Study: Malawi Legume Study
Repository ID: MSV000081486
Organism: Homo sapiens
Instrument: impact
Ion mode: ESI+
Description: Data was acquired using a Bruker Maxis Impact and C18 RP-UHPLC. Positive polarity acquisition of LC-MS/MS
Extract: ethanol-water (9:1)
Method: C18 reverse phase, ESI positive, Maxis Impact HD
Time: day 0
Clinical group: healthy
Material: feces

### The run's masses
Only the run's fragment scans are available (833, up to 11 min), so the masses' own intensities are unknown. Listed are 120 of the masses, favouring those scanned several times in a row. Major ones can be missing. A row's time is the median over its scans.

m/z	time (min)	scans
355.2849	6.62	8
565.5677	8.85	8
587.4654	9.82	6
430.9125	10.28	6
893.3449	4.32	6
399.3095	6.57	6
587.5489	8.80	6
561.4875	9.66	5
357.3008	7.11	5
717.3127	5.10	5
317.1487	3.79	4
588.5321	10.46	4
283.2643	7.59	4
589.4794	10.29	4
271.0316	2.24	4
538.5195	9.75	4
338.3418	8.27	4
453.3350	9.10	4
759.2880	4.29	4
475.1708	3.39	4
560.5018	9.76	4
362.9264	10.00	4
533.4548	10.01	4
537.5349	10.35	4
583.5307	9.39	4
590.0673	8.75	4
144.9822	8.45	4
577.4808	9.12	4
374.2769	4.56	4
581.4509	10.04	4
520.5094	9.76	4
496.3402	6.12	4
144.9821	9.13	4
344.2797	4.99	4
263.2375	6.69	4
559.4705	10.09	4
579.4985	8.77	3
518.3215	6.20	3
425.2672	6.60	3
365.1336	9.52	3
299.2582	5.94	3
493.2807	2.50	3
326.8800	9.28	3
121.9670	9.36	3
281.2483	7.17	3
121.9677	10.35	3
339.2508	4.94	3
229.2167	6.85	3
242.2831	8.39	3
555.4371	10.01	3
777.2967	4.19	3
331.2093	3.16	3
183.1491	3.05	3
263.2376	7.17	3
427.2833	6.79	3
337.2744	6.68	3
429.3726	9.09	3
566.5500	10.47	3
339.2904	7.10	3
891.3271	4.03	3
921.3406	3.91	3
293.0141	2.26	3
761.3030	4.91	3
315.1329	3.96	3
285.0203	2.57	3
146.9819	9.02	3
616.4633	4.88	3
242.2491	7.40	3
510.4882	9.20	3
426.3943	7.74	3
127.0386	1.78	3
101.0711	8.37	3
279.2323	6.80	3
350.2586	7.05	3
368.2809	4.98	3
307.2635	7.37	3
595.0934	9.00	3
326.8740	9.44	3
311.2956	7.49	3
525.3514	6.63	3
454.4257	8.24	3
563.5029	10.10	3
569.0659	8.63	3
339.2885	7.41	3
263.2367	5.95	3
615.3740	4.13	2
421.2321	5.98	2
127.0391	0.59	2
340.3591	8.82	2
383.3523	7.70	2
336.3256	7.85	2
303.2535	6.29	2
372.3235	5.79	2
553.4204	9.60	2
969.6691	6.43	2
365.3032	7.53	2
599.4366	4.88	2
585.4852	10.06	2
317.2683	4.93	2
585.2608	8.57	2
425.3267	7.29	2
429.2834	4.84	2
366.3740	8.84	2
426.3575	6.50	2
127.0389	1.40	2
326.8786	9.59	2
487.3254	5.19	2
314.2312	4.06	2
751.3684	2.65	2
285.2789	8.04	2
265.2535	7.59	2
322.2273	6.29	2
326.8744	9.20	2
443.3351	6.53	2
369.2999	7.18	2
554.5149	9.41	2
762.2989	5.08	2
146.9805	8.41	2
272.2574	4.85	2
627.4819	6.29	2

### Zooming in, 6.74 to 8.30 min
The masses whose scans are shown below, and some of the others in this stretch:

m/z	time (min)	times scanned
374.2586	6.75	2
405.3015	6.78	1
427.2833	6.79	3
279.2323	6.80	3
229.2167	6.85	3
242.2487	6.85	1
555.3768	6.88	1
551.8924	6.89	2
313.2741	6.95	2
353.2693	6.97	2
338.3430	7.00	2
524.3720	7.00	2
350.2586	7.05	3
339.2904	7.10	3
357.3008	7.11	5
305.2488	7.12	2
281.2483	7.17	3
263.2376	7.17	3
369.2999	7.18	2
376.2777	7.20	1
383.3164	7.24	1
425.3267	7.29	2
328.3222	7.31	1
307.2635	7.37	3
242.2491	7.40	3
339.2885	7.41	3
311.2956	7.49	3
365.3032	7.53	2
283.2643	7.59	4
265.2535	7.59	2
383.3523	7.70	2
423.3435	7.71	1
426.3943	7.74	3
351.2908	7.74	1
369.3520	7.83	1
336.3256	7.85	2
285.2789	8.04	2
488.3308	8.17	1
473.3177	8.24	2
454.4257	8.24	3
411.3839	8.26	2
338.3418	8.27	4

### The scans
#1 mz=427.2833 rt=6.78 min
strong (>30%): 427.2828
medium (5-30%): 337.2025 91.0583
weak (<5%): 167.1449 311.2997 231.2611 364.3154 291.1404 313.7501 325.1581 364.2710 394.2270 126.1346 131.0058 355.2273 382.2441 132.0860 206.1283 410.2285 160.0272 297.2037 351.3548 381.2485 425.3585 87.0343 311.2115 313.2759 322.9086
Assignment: Tentative composition C25H40NaO4+. A better scan would help confirm this.

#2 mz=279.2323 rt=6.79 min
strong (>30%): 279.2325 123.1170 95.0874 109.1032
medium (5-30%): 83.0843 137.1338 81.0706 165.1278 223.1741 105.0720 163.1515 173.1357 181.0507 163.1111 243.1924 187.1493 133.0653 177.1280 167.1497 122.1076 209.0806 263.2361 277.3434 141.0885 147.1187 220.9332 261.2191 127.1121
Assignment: Ion formula C18H31O2+; adduct and structure open.

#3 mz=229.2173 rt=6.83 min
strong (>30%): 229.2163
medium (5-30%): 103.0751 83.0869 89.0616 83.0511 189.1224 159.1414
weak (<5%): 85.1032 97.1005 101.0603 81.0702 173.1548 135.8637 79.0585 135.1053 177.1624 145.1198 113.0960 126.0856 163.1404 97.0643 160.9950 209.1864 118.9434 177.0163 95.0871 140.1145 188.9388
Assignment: Ion formula C14H29O2+; adduct and structure open.

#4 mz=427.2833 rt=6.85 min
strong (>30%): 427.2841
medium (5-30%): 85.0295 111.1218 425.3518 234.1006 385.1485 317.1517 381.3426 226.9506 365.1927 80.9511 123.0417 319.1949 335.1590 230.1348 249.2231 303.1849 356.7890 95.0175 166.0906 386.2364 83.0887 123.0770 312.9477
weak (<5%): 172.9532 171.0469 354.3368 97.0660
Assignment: Tentative composition C25H40NaO4+. A better scan would help confirm this.

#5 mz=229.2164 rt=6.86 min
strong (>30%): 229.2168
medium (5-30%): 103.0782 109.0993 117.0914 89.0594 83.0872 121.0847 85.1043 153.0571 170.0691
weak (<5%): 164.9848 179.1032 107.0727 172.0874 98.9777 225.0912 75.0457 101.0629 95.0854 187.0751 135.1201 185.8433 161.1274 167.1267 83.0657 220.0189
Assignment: Ion C14H29O2+, likely [M+H]+ of C14H28O2; structure open.

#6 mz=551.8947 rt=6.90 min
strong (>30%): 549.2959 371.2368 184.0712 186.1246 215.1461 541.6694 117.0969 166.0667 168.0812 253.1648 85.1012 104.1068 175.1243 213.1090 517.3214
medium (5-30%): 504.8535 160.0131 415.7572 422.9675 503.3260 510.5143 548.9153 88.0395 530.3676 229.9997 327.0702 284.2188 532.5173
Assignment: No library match. No formula scored well. Low-mass fragments fit 104.1068 C5H14NO+, 88.0395 C3H6NO2+, 85.1012 C6H13+. Possible markers: 104.1068 (choline).

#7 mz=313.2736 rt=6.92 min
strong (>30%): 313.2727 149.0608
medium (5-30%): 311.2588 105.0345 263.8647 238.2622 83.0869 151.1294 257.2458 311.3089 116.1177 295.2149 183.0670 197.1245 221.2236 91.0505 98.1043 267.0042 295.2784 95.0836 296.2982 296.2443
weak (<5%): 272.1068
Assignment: Tentative composition C19H37O3+.

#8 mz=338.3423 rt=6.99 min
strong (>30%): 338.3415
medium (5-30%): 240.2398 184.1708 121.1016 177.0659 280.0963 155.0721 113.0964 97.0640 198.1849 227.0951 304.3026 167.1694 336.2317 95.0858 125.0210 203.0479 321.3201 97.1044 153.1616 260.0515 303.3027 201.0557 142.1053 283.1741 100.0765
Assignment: Tentative composition C22H44NO+.

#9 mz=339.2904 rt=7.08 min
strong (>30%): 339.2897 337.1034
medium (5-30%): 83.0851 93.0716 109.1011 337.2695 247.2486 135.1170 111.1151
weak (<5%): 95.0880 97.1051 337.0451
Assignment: Tentative composition C21H39O3+.

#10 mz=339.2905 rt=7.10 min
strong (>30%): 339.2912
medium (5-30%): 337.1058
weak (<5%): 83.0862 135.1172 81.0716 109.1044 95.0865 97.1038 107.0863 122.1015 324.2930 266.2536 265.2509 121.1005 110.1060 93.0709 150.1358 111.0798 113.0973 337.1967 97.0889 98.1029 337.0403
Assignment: Ion formula C21H39O3+; adduct and structure open. A better scan would help confirm this.

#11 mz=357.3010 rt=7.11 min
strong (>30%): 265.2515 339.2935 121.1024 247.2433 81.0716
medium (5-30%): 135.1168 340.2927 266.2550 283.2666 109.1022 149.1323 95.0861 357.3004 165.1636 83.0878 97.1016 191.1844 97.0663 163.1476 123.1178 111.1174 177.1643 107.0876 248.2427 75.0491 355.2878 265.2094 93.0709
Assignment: [M+H]+ of MG 18:1, C21H40O4; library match, given at the level the spectrum supports.
Assigned peaks: 93.0709 C7H9+; 95.0861 C7H11+; 97.1016 C7H13+; 109.1022 C8H13+; 111.1174 C8H15+; 121.1024 C9H13+; 123.1178 C9H15+; 135.1168 C10H15+; 149.1323 C11H17+; 163.1476 C12H19+; 165.1636 C12H21+; 177.1643 C13H21+; 247.2433 C18H31+; 265.2515 C18H33O+ (C3H8O3 lost); 357.3004 C21H41O4+ precursor

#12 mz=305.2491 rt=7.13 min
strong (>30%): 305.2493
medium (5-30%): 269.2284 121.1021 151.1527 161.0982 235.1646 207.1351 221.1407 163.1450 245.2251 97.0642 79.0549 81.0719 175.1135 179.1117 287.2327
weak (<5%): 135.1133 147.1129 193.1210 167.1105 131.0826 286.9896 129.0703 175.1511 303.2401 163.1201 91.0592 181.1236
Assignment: Ion formula C20H33O2+; adduct and structure open.

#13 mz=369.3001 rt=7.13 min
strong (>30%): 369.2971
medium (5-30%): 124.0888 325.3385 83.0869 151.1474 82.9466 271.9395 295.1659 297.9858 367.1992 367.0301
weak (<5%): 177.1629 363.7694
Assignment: Tentative composition C22H41O4+.

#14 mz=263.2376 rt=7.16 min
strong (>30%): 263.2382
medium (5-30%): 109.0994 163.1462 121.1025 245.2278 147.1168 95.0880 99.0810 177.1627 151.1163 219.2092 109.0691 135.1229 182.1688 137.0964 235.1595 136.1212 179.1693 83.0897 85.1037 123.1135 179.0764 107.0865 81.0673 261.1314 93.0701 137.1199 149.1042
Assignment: Ion formula C18H31O+; adduct and structure open.

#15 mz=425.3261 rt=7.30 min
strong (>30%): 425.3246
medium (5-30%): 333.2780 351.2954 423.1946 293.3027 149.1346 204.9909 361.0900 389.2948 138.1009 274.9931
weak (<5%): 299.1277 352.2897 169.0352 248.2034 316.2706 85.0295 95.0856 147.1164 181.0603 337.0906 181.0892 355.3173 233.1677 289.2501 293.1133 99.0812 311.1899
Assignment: Tentative composition C25H45O5+.

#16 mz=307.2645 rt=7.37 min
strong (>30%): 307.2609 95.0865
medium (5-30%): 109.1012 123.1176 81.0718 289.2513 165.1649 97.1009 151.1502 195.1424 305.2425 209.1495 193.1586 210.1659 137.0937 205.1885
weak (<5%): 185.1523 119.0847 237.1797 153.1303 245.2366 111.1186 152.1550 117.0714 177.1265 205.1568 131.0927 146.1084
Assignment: Ion formula C20H35O2+; adduct and structure open. (p = 1.00).
Assigned peaks: 95.0865 C7H11+; 97.1009 C7H13+; 109.1012 C8H13+; 119.0847 C9H11+; 123.1176 C9H15+; 165.1649 C12H21+; 177.1265 C12H17O+; 185.1523 C11H21O2+; 193.1586 C13H21O+; 289.2513 C20H33O+ (H2O lost); 307.2609 C20H35O2+ precursor

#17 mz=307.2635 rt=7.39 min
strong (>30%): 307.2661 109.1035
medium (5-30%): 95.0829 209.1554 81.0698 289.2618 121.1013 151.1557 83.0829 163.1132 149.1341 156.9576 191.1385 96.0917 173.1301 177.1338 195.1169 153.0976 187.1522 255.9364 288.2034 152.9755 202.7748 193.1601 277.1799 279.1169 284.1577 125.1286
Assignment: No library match. No formula scored well. Low-mass fragments fit 121.1013 C9H13+, 81.0698 C6H9+.

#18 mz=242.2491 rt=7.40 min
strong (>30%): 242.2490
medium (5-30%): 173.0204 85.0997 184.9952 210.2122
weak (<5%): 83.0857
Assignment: Ion formula C15H32NO+; adduct and structure open. A better scan would help confirm this.

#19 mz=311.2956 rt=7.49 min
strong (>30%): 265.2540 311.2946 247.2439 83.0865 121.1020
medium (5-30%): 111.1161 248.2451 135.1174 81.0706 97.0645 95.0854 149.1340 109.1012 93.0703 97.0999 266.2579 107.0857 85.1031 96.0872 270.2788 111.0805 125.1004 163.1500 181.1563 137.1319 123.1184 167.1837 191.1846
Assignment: Ion C20H39O2+, likely [M+H]+ of C20H38O2; structure open. (p = 0.95). Likely class: Fatty Acyls.
Assigned peaks: 81.0706 C6H9+; 83.0865 C6H11+; 93.0703 C7H9+; 95.0854 C7H11+; 97.0645 C6H9O+; 107.0857 C8H11+; 109.1012 C8H13+; 111.0805 C7H11O+; 111.1161 C8H15+; 121.1020 C9H13+; 135.1174 C10H15+; 137.1319 C10H17+; 247.2439 C18H31+; 265.2540 C18H33O+ (C2H6O lost); 311.2946 C20H39O2+ precursor

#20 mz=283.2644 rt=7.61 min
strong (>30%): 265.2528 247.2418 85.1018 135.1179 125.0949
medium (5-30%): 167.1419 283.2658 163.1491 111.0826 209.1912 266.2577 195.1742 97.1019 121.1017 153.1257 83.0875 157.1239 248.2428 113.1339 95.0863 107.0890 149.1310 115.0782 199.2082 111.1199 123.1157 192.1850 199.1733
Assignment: Ion formula C18H35O2+; adduct and structure open. (p = 1.00).
Assigned peaks: 85.1018 C6H13+; 95.0863 C7H11+; 97.1019 C7H13+; 121.1017 C9H13+; 123.1157 C9H15+; 125.0949 C8H13O+; 135.1179 C10H15+; 167.1419 C11H19O+; 195.1742 C13H23O+ (C5H12O lost); 209.1912 C14H25O+ (C4H10O lost); 247.2418 C18H31+ (2 H2O lost); 265.2528 C18H33O+ (H2O lost); 283.2658 C18H35O2+ precursor

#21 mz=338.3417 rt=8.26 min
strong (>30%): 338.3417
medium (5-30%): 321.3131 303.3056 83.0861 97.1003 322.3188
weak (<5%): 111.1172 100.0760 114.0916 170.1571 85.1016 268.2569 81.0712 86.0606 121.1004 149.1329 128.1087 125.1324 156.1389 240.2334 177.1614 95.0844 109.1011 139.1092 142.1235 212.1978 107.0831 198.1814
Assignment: Ion C22H44NO+, likely [M+H]+ of C22H43NO; structure open. (p = 0.96). Likely class: Fatty Acyls.
Assigned peaks: 81.0712 C6H9+; 83.0861 C6H11+; 85.1016 C6H13+; 86.0606 C4H8NO+; 95.0844 C7H11+; 97.1003 C7H13+; 100.0760 C5H10NO+; 109.1011 C8H13+; 111.1172 C8H15+; 114.0916 C6H12NO+; 121.1004 C9H13+; 125.1324 C9H17+; 142.1235 C8H16NO+; 149.1329 C11H17+; 156.1389 C9H18NO+; 240.2334 C15H30NO+ (C7H14 lost); 303.3056 C22H39+ (H2O + NH3 lost); 321.3131 C22H41O+ (NH3 lost); 338.3417 C22H44NO+ precursor

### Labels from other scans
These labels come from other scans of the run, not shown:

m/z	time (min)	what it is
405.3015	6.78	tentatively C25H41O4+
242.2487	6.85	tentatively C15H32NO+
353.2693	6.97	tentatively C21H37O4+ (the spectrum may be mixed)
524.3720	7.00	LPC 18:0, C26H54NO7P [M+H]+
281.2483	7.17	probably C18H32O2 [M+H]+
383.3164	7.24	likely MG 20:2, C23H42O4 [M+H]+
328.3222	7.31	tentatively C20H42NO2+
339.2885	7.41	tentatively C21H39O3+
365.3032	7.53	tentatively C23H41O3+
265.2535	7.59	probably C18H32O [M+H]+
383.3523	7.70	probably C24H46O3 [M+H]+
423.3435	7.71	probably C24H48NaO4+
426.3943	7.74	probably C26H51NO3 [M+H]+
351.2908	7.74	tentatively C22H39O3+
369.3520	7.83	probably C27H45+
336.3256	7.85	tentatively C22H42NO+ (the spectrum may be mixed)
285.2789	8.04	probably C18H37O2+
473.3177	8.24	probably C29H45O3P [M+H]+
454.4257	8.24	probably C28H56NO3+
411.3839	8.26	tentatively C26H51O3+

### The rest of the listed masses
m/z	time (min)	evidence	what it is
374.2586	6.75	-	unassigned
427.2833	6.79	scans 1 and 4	tentatively C25H40NaO4+
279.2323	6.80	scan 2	probably C18H31O2+
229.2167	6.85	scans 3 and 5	probably C14H28O2 [M+H]+
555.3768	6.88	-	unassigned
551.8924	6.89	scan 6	unassigned
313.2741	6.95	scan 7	tentatively C19H37O3+
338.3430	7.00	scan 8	tentatively C22H44NO+
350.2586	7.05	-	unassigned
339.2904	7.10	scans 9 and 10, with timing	probably [M+H-H2O]+ of the molecule that gives 357.3008 (putatively MG 18:1)
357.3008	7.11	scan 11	putatively MG 18:1, C21H40O4 [M+H]+
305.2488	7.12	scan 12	probably C20H33O2+
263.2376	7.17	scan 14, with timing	probably [M+H-H2O]+ of the molecule that gives 281.2483 (C18H32O2)
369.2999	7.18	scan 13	tentatively C22H41O4+
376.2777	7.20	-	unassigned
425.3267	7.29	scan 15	tentatively C25H45O5+
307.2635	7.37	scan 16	C20H35O2+
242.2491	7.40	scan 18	probably C15H32NO+
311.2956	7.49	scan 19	probably C20H38O2 [M+H]+
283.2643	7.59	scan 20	C18H35O2+
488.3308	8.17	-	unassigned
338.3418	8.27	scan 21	probably C22H43NO [M+H]+

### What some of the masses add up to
- At 7.11 min, 2 masses probably come from one molecule, putatively MG 18:1 (C21H40O4): 357.3008 [M+H]+ and 339.2904 [M+H-H2O]+.
- At 7.17 min, 2 masses probably come from one molecule, C18H32O2: 281.2483 [M+H]+ and 263.2376 [M+H-H2O]+.